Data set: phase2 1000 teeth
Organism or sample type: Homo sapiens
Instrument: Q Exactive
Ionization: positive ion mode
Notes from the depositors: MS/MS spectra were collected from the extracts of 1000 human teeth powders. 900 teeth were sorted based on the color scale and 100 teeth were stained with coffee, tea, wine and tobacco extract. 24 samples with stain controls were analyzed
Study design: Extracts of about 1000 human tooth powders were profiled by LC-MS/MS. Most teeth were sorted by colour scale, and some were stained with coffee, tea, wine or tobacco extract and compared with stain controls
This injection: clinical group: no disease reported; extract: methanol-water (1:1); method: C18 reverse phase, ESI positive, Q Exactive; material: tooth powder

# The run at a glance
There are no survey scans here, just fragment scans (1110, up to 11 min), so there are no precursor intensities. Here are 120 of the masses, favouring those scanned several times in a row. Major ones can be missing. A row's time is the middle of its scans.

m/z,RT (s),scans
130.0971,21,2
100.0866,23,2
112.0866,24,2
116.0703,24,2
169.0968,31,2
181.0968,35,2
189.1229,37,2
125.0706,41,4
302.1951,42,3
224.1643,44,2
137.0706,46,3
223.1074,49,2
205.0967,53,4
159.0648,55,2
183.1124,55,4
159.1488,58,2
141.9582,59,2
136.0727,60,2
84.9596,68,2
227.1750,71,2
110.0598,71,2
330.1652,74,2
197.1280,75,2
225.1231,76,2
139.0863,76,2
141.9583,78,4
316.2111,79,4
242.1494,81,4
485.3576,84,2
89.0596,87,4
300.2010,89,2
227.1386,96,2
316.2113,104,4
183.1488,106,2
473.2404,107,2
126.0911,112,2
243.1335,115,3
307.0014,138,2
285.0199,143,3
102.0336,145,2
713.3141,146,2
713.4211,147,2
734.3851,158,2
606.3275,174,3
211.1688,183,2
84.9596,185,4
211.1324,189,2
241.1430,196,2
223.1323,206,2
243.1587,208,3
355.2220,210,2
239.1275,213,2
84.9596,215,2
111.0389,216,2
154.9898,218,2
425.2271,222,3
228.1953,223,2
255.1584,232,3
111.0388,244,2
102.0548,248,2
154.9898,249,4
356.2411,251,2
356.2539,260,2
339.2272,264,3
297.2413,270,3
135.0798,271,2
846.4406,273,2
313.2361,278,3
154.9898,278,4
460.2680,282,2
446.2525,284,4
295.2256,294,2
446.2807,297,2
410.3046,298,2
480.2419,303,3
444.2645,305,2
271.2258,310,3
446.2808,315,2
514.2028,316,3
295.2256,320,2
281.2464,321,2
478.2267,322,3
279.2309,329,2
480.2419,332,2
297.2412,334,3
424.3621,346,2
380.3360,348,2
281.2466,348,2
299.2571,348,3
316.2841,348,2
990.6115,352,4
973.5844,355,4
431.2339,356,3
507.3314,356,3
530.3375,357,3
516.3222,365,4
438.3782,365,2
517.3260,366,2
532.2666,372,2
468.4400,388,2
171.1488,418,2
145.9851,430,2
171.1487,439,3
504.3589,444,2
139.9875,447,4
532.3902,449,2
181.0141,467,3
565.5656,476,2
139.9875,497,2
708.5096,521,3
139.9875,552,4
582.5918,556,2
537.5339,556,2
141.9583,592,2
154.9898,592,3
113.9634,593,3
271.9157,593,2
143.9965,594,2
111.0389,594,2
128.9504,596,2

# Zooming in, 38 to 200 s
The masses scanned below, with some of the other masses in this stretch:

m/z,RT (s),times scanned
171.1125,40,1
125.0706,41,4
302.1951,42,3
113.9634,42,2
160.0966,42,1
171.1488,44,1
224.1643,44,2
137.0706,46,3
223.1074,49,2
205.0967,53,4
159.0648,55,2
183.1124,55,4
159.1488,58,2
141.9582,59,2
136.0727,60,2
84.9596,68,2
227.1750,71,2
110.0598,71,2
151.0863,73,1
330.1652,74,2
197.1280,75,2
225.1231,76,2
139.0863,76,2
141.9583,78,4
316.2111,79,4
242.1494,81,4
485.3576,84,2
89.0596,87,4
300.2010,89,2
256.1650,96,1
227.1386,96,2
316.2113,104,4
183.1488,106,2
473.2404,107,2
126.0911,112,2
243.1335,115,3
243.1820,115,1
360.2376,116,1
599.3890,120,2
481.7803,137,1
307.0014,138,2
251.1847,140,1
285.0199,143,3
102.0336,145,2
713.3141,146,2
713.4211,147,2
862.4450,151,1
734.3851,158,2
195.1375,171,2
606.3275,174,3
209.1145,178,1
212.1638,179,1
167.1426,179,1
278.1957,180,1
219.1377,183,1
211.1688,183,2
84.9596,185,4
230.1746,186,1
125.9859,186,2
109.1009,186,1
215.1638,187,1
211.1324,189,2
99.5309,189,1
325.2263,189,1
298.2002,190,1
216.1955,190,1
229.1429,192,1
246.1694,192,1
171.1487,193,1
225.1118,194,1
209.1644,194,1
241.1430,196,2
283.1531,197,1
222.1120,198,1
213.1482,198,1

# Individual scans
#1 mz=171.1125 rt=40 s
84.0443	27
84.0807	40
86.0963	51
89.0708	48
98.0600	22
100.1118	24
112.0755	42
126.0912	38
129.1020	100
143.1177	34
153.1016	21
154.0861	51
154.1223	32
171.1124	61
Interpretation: Composition C8H15N2O2+; not identified further.
Peaks:
- 171.1124 C8H15N2O2+ (precursor)
- 154.0861 C8H12NO2+ loss of NH3
- 153.1016 C8H13N2O+ loss of H2O
- 143.1177 C7H15N2O+ loss of CO
- 129.1020 C6H13N2O+ loss of C2H2O
- 126.0912 C7H12NO+ loss of CH3NO
- 112.0755 C6H10NO+ loss of C2H5NO
- 100.1118 C6H14N+ loss of C2HNO2
- 98.0600 C5H8NO+ loss of C3H7NO
- 89.0708 C3H9N2O+ loss of C5H6O
- 86.0963 C5H12N+ loss of C3H3NO2
- 84.0807 C5H10N+ loss of C3H5NO2
- 84.0443 C4H6NO+ loss of C4H9NO

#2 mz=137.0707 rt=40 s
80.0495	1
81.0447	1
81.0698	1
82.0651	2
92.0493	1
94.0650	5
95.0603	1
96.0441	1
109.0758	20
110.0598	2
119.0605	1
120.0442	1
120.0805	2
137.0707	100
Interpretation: Composition C7H9N2O+; not identified further.
Peaks:
- 137.0707 C7H9N2O+ (precursor)
- 120.0442 C7H6NO+ loss of NH3
- 119.0605 C7H7N2+ loss of H2O
- 110.0598 C6H8NO+ loss of HCN
- 109.0758 C6H9N2+ loss of CO
- 96.0441 C5H6NO+ loss of C2H3N
- 95.0603 C5H7N2+ loss of C2H2O
- 94.0650 C6H8N+ loss of HNCO
- 92.0493 C6H6N+ loss of CH3NO
- 82.0651 C5H8N+ loss of C2HNO
- 81.0698 C6H9+ loss of CN2O
- 81.0447 C4H5N2+ loss of C3H4O
- 80.0495 C5H6N+ loss of C2H3NO

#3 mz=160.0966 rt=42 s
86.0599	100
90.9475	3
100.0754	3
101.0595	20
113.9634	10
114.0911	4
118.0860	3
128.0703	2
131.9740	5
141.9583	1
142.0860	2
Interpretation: [M+H]+ of C2:0 N-Acyl 5-aminovaleric acid (C7H13NO3); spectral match. CC(=O)NCCCCC(=O)O.
Peaks:
- 128.0703 C6H10NO2+ loss of CH4O
- 118.0860 C5H12NO2+ loss of C2H2O
- 101.0595 C5H9O2+ loss of C2H5NO
- 100.0754 C5H10NO+ loss of C2H4O2
- 86.0599 C4H8NO+ loss of C3H6O2

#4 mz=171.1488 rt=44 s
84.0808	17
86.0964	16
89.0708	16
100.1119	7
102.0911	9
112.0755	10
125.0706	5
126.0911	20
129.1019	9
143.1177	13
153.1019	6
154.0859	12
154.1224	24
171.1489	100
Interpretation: C9H19N2O+; most likely C9H18N2O as [M+H]+. No structure assigned. Likely class: Carboximidic acids and derivatives.
Candidates for C9H18N2O [M+H]+, with the chance of each:
- N-(4-aminobutyl)-3-methylbut-2-enamide, CC(C)=CC(=O)NCCCCN, p=9%
- N-(5-aminopentyl)but-2-enamide, CC=CC(=O)NCCCCCN (in silico), p=7%
- N-(5-aminopentyl)cyclopropanecarboxamide, NCCCCCNC(=O)C1CC1, p=4%
- N-(4-aminobutyl)cyclobutanecarboxamide, NCCCCNC(=O)C1CCC1, p=3%
- not listed, p=77%
Peaks:
- 171.1489 C9H19N2O+ (precursor)
- 154.1224 C9H16NO+ loss of NH3
- 143.1177 C7H15N2O+ loss of C2H4
- 129.1019 C6H13N2O+ loss of C3H6
- 126.0911 C7H12NO+ loss of C2H7N
- 112.0755 C6H10NO+ loss of C3H9N
- 102.0911 C5H12NO+ loss of C4H7N
- 100.1119 C6H14N+ loss of C3H5NO
- 89.0708 C3H9N2O+ loss of C6H10
- 86.0964 C5H12N+ loss of C4H7NO
- 84.0808 C5H10N+ loss of C4H9NO

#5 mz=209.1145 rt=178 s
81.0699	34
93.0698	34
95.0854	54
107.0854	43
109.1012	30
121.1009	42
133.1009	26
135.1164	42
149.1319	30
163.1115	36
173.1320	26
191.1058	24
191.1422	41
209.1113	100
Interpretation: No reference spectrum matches. Tentative formulas, best first: C10H18NaO3+, score 0.10. By mass alone: 109.1012 C8H13+, 95.0854 C7H11+, 81.0699 C6H9+.

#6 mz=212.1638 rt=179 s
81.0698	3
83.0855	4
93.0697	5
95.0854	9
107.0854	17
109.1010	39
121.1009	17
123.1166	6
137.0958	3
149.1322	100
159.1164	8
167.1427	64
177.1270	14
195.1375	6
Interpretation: Composition C12H22NO2+; not identified further.
Peaks:
- 195.1375 C12H19O2+ loss of NH3
- 177.1270 C12H17O+ loss of H2O + NH3
- 167.1427 C11H19O+ loss of CH3NO
- 159.1164 C12H15+ loss of 2 H2O + NH3
- 149.1322 C11H17+ loss of CH5NO2
- 123.1166 C9H15+ loss of C3H7NO2
- 121.1009 C9H13+ loss of C3H9NO2
- 109.1010 C8H13+ loss of C4H9NO2
- 107.0854 C8H11+ loss of C4H11NO2
- 95.0854 C7H11+ loss of C5H11NO2
- 93.0697 C7H9+ loss of C5H13NO2

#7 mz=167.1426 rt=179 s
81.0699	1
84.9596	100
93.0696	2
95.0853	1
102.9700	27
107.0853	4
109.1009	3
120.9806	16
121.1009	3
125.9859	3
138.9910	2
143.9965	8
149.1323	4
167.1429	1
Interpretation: Composition C11H19O+; not identified further. This scan alone may not settle the call. Much of the strong signal is not assigned to this ion.

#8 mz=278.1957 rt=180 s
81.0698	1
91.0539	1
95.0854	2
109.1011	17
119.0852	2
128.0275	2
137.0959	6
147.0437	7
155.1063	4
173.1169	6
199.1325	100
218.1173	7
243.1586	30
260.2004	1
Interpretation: C13H28NO5+; most likely C13H24O5 as [M+NH4]+. No structure assigned.
Candidates for C13H24O5 [M+NH4]+, with the chance of each:
- O=CCCCCCCCC(=O)OCCOCCO (in silico), p=13%
- not listed, p=87%
Peaks:
- 243.1586 C13H23O4+ loss of H2O + NH3
- 199.1325 C11H19O3+
- 173.1169 C9H17O3+ loss of C4H11NO2
- 137.0959 C9H13O+
- 109.1011 C8H13+

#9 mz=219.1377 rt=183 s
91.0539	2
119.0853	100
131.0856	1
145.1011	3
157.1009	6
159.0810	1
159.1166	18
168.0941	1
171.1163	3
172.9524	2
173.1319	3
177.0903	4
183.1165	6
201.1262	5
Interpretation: Composition C14H19O2+; not identified further.
Peaks:
- 201.1262 C14H17O+ loss of H2O
- 183.1165 C14H15+ loss of 2 H2O
- 159.1166 C12H15+ loss of C2H4O2
- 157.1009 C12H13+ loss of C2H6O2
- 119.0853 C9H11+ loss of C5H8O2

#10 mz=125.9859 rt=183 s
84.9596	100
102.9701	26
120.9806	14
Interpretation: Reads as calcium adduct ion (CaC3H4NO2+).

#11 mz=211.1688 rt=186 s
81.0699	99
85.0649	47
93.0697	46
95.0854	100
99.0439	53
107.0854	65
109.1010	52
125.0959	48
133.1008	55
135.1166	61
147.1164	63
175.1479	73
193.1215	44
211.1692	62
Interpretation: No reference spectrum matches. No formula scored well. Neutral losses: 2 H2O to 175.1479. By mass alone: 135.1166 C10H15+, 125.0959 C8H13O+, 109.1010 C8H13+, 107.0854 C8H11+, 99.0439 C5H7O2+, 95.0854 C7H11+, 93.0697 C7H9+, 85.0649 C5H9O+, 81.0699 C6H9+.

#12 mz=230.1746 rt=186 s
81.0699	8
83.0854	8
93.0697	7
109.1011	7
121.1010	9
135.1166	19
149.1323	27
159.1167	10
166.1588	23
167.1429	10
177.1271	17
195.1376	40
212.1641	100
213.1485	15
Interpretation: C12H24NO3+; most likely C12H23NO3 as [M+H]+. No structure assigned.
Candidates for C12H23NO3 [M+H]+, with the chance of each:
- 12-amino-12-oxododecanoic acid, NC(=O)CCCCCCCCCCC(=O)O (in silico), p=21%
- not listed, p=79%
Peaks:
- 213.1485 C12H21O3+ loss of NH3
- 212.1641 C12H22NO2+ loss of H2O
- 195.1376 C12H19O2+ loss of H2O + NH3
- 177.1271 C12H17O+ loss of 2 H2O + NH3
- 167.1429 C11H19O+ loss of CH5NO2
- 166.1588 C11H20N+ loss of CH2O2 + H2O
- 159.1167 C12H15+
- 149.1323 C11H17+
- 135.1166 C10H15+
- 121.1010 C9H13+
- 109.1011 C8H13+ loss of C4H11NO3
- 93.0697 C7H9+
- 83.0854 C6H11+ loss of C6H13NO3
- 81.0699 C6H9+ loss of C6H15NO3

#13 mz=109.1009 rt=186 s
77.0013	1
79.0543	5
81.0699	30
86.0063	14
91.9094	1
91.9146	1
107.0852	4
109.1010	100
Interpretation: Composition C8H13+; not identified further.
Peaks:
- 109.1010 C8H13+ (precursor)
- 81.0699 C6H9+ loss of C2H4
- 79.0543 C6H7+ loss of C2H6

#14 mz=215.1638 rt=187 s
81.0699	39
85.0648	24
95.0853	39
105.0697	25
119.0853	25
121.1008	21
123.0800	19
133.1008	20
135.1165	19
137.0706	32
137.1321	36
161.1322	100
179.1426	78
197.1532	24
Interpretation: C12H23O3+; most likely C12H22O3 as [M+H]+. No structure assigned.
Peaks:
- 197.1532 C12H21O2+ loss of H2O
- 179.1426 C12H19O+ loss of 2 H2O
- 161.1322 C12H17+ loss of 3 H2O
- 137.1321 C10H17+ loss of C2H6O3
- 135.1165 C10H15+
- 133.1008 C10H13+
- 121.1008 C9H13+
- 119.0853 C9H11+
- 105.0697 C8H9+
- 95.0853 C7H11+ loss of C5H12O3
- 85.0648 C5H9O+ loss of C7H14O2
- 81.0699 C6H9+ loss of C6H14O3

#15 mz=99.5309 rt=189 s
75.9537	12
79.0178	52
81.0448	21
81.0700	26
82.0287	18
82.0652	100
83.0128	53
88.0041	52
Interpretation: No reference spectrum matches. No formula scored well.

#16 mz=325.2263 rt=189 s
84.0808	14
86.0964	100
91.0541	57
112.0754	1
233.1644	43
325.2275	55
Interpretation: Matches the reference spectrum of Denatonium. Formula C21H29N2O, ion [M]+, structure CC[N+](CC)(CC(=O)Nc1c(C)cccc1C)Cc1ccccc1.
Peaks:
- 325.2275 C21H29N2O+ (precursor)
- 233.1644 C14H21N2O+ loss of C7H8
- 112.0754 C6H10NO+
- 91.0541 C7H7+ benzyl/tropylium
- 86.0964 C5H12N+
- 84.0808 C5H10N+

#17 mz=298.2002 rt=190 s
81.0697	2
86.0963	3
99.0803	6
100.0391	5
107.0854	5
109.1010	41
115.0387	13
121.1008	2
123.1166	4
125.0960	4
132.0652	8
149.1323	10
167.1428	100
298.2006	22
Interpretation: Tentative composition C16H28NO4+.
Peaks:
- 298.2006 C16H28NO4+ (precursor)
- 167.1428 C11H19O+ loss of C5H9NO3
- 149.1323 C11H17+ loss of C5H11NO4
- 132.0652 C5H10NO3+ loss of C11H18O
- 115.0387 C5H7O3+ loss of C11H21NO
- 109.1010 C8H13+ loss of C8H15NO4
- 107.0854 C8H11+ loss of C8H17NO4
- 100.0391 C4H6NO2+ loss of C12H22O2
- 99.0803 C6H11O+ loss of C10H17NO3

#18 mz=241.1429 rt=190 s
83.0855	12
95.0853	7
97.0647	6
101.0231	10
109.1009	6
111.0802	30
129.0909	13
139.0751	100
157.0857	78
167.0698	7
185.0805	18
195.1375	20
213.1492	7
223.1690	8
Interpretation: Composition C13H21O4+; not identified further.
Peaks:
- 213.1492 C12H21O3+ loss of CO
- 195.1375 C12H19O2+ loss of CH2O2
- 185.0805 C9H13O4+ loss of C4H8
- 167.0698 C9H11O3+ loss of C4H10O
- 157.0857 C8H13O3+ loss of C5H8O
- 139.0751 C8H11O2+ loss of C5H10O2
- 129.0909 C7H13O2+ loss of C6H8O2
- 111.0802 C7H11O+ loss of C6H10O3
- 109.1009 C8H13+ loss of C5H8O4
- 101.0231 C4H5O3+ loss of C9H16O
- 97.0647 C6H9O+ loss of C7H12O3
- 95.0853 C7H11+ loss of C6H10O4
- 83.0855 C6H11+ loss of C7H10O4

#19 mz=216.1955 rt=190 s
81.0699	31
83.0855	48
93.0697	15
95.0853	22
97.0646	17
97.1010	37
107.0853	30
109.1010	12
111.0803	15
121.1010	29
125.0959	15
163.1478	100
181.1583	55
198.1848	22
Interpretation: Composition C12H26NO2+; not identified further.
Peaks:
- 198.1848 C12H24NO+ loss of H2O
- 181.1583 C12H21O+ loss of H2O + NH3
- 163.1478 C12H19+ loss of 2 H2O + NH3
- 121.1010 C9H13+
- 111.0803 C7H11O+
- 109.1010 C8H13+
- 107.0853 C8H11+
- 97.1010 C7H13+ loss of C5H13NO2
- 97.0646 C6H9O+
- 95.0853 C7H11+
- 93.0697 C7H9+
- 83.0855 C6H11+ loss of C6H15NO2
- 81.0699 C6H9+

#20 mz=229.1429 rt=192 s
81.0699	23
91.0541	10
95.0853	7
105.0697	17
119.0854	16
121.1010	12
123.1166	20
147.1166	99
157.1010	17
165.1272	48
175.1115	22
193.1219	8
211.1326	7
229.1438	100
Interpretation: C12H20O4, [M+H]+: FA 12:2;O2 or an isomer (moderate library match). The places of the oxygens and of any double bond are not determined.
Peaks:
- 229.1438 C12H21O4+ (precursor)
- 193.1219 C12H17O2+ loss of 2 H2O
- 175.1115 C12H15O+ loss of 3 H2O
- 165.1272 C11H17O+ loss of CH2O2 + H2O
- 157.1010 C12H13+
- 147.1166 C11H15+
- 123.1166 C9H15+ loss of C3H6O4
- 121.1010 C9H13+ loss of C3H8O4
- 119.0854 C9H11+
- 105.0697 C8H9+
- 95.0853 C7H11+ loss of C5H10O4
- 91.0541 C7H7+
- 81.0699 C6H9+ loss of C6H12O4

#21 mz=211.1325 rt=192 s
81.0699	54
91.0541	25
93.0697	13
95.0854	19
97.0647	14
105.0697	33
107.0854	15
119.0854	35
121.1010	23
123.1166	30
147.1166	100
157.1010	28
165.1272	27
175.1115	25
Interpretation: Appears at about the same time as scan 20, and the two masses fit one molecule, C12H20O4, as [M+H]+ there and [M+H-H2O]+ here. A weak lead: FA 12:2;O2, C12H20O4, [M+H-H2O]+.
Peaks:
- 175.1115 C12H15O+ loss of 2 H2O
- 165.1272 C11H17O+ loss of CH2O2
- 157.1010 C12H13+ loss of 3 H2O
- 147.1166 C11H15+ loss of CH2O2 + H2O
- 123.1166 C9H15+ loss of C3H4O3
- 121.1010 C9H13+ loss of C3H6O3
- 119.0854 C9H11+ loss of C3H8O3
- 107.0854 C8H11+ loss of C4H8O3
- 105.0697 C8H9+ loss of C4H10O3
- 97.0647 C6H9O+ loss of C6H10O2
- 95.0854 C7H11+ loss of C5H8O3
- 93.0697 C7H9+ loss of C5H10O3
- 91.0541 C7H7+ loss of C5H12O3
- 81.0699 C6H9+ loss of C6H10O3

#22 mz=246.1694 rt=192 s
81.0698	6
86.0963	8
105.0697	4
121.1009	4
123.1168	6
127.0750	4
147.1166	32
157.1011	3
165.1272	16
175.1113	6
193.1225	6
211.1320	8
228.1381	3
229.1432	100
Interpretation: Comes out with scan 20, and the two masses fit one molecule, C12H20O4, as [M+H]+ there and [M+NH4]+ here. That would make the ion C12H24NO4+.
Peaks:
- 229.1432 C12H21O4+ loss of NH3
- 211.1320 C12H19O3+ loss of H2O + NH3
- 193.1225 C12H17O2+ loss of 2 H2O + NH3
- 175.1113 C12H15O+
- 165.1272 C11H17O+
- 147.1166 C11H15+
- 127.0750 C7H11O2+ loss of C5H13NO2
- 123.1168 C9H15+ loss of C3H9NO4
- 81.0698 C6H9+ loss of C6H15NO4

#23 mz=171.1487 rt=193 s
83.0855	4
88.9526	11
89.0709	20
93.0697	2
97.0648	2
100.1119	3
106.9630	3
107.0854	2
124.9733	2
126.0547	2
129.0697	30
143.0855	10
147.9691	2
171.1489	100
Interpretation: Tentative composition C9H19N2O+.

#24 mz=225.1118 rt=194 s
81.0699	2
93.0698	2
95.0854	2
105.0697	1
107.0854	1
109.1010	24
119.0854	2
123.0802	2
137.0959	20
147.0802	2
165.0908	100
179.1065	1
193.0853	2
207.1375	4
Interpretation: Composition C12H17O4+; not identified further.
Peaks:
- 165.0908 C10H13O2+ loss of C2H4O2
- 137.0959 C9H13O+ loss of C3H4O3
- 109.1010 C8H13+ loss of C4H4O4

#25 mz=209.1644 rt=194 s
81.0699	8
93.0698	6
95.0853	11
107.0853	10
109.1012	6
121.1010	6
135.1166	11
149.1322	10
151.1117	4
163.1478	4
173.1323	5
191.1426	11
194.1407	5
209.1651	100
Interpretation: C12H21N2O+; most likely C12H20N2O as [M+H]+. No structure assigned.
Peaks:
- 209.1651 C12H21N2O+ (precursor)
- 194.1407 C11H18N2O+•
- 151.1117 C10H15O+ loss of C2H6N2
- 149.1322 C11H17+ loss of CH4N2O
- 135.1166 C10H15+ loss of C2H6N2O
- 121.1010 C9H13+ loss of C3H8N2O
- 109.1012 C8H13+ loss of C4H8N2O
- 107.0853 C8H11+ loss of C4H10N2O
- 95.0853 C7H11+ loss of C5H10N2O
- 93.0698 C7H9+ loss of C5H12N2O
- 81.0699 C6H9+ loss of C6H12N2O

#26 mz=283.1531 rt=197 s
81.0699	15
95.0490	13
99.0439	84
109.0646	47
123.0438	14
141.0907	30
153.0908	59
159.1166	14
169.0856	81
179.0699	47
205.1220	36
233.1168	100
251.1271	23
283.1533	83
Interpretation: Composition C15H23O5+; not identified further.
Peaks:
- 283.1533 C15H23O5+ (precursor)
- 251.1271 C14H19O4+ loss of CH4O
- 233.1168 C14H17O3+
- 205.1220 C13H17O2+ loss of C2H6O3
- 179.0699 C10H11O3+ loss of C5H12O2
- 169.0856 C9H13O3+ loss of C6H10O2
- 159.1166 C12H15+ loss of C3H8O5
- 153.0908 C9H13O2+ loss of C6H10O3
- 141.0907 C8H13O2+ loss of C7H10O3
- 123.0438 C7H7O2+ loss of C8H16O3
- 109.0646 C7H9O+ loss of C8H14O4
- 99.0439 C5H7O2+ loss of C10H16O3
- 95.0490 C6H7O+ loss of C9H16O4
- 81.0699 C6H9+

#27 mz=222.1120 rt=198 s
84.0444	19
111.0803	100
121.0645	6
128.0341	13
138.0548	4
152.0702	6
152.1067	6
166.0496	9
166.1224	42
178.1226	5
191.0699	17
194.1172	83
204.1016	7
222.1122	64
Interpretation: Composition C12H16NO3+; not identified further.
Peaks:
- 222.1122 C12H16NO3+ (precursor)
- 204.1016 C12H14NO2+ loss of H2O
- 194.1172 C11H16NO2+ loss of CO
- 191.0699 C11H11O3+ loss of CH5N
- 178.1226 C11H16NO+ loss of CO2
- 166.1224 C10H16NO+ loss of C2O2
- 166.0496 C8H8NO3+ loss of C4H8
- 152.1067 C9H14NO+ loss of C3H2O2
- 152.0702 C8H10NO2+ loss of C4H6O
- 138.0548 C7H8NO2+ loss of C5H8O
- 128.0341 C5H6NO3+ loss of C7H10
- 121.0645 C8H9O+ loss of C4H7NO2
- 111.0803 C7H11O+ loss of C5H5NO2
- 84.0444 C4H6NO+ loss of C8H10O2

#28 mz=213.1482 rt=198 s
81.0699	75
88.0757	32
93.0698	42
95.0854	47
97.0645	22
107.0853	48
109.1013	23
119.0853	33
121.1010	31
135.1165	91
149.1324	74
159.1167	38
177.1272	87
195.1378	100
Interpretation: Composition C12H21O3+; not identified further.
Peaks:
- 195.1378 C12H19O2+ loss of H2O
- 177.1272 C12H17O+ loss of 2 H2O
- 159.1167 C12H15+ loss of 3 H2O
- 149.1324 C11H17+ loss of CH2O2 + H2O
- 135.1165 C10H15+ loss of C2H6O3
- 121.1010 C9H13+ loss of C3H8O3
- 119.0853 C9H11+
- 109.1013 C8H13+ loss of C4H8O3
- 107.0853 C8H11+ loss of C4H10O3
- 97.0645 C6H9O+ loss of C6H12O2
- 95.0854 C7H11+ loss of C5H10O3
- 93.0698 C7H9+ loss of C5H12O3
- 81.0699 C6H9+ loss of C6H12O3

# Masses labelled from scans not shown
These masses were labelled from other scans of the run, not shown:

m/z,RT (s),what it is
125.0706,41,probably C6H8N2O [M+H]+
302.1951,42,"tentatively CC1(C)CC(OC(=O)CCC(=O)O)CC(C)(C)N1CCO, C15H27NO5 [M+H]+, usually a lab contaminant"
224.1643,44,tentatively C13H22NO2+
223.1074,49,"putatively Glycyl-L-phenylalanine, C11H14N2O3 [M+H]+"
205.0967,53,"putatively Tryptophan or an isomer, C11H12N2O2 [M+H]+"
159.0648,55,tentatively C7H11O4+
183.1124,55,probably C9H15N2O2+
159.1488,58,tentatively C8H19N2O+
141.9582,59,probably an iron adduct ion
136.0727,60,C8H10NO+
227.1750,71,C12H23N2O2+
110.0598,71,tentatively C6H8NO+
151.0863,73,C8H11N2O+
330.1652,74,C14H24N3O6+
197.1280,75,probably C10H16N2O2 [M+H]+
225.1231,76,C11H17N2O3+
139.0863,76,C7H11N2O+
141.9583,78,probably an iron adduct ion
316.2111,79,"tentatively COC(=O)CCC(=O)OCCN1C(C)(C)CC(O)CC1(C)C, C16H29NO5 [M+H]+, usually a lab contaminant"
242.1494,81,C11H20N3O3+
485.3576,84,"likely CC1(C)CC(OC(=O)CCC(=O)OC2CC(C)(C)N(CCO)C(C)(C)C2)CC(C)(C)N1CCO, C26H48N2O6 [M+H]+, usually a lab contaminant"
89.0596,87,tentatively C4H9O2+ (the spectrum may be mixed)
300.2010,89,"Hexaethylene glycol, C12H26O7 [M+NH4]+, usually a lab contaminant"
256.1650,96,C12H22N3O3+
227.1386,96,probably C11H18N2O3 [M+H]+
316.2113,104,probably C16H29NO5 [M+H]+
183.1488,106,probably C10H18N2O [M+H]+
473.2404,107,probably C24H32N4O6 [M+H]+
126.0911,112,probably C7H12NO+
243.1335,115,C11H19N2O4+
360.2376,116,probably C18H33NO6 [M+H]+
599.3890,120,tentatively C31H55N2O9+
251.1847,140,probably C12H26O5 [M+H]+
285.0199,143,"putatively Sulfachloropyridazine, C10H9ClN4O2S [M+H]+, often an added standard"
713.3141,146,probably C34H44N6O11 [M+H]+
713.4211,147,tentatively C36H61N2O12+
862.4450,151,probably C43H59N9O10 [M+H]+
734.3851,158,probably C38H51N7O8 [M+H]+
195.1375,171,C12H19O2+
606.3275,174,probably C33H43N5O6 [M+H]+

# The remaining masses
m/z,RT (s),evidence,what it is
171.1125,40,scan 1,C8H15N2O2+
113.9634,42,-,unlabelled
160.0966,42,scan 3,"putatively C2:0 N-Acyl 5-aminovaleric acid, C7H13NO3 [M+H]+"
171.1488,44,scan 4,probably C9H18N2O [M+H]+
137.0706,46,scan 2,C7H9N2O+
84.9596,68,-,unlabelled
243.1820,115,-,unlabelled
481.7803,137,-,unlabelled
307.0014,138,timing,"probably [M+Na]+ of the molecule that gives 285.0199 (putatively Sulfachloropyridazine), often an added standard"
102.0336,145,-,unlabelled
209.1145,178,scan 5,unlabelled
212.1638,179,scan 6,C12H22NO2+
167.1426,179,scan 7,probably C11H19O+ (the spectrum may be mixed)
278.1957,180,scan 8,probably C13H24O5 [M+NH4]+
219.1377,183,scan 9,C14H19O2+
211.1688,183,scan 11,unlabelled
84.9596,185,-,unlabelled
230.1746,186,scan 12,probably C12H23NO3 [M+H]+
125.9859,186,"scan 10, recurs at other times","probably a calcium adduct ion (perhaps background, or a peak's tail)"
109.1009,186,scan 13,C8H13+
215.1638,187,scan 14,probably C12H22O3 [M+H]+
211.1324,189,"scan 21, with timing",probably [M+H-H2O]+ of the molecule that gives 229.1429 (tentatively FA 12:2;O2 or an isomer)
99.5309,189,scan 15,unlabelled
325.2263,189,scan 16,"putatively Denatonium, C21H29N2O [M]+, usually a lab contaminant"
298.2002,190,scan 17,tentatively C16H28NO4+
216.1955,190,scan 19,C12H26NO2+
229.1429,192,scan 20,"tentatively FA 12:2;O2 or an isomer, C12H20O4 [M+H]+"
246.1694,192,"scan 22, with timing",probably [M+NH4]+ of the molecule that gives 229.1429 (tentatively FA 12:2;O2 or an isomer)
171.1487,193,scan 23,tentatively C9H19N2O+
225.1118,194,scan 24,C12H17O4+
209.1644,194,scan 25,probably C12H20N2O [M+H]+
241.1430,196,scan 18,C13H21O4+
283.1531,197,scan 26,C15H23O5+
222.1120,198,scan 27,C12H16NO3+
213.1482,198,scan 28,C12H21O3+

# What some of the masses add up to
- At 143 s, 2 masses probably come from one molecule, putatively Sulfachloropyridazine (C10H9ClN4O2S), often an added standard: 285.0199 [M+H]+ and 307.0014 [M+Na]+.
- At 192 s, 3 masses probably come from one molecule, tentatively FA 12:2;O2 or an isomer (C12H20O4): 229.1429 [M+H]+, 246.1694 [M+NH4]+ and 211.1324 [M+H-H2O]+.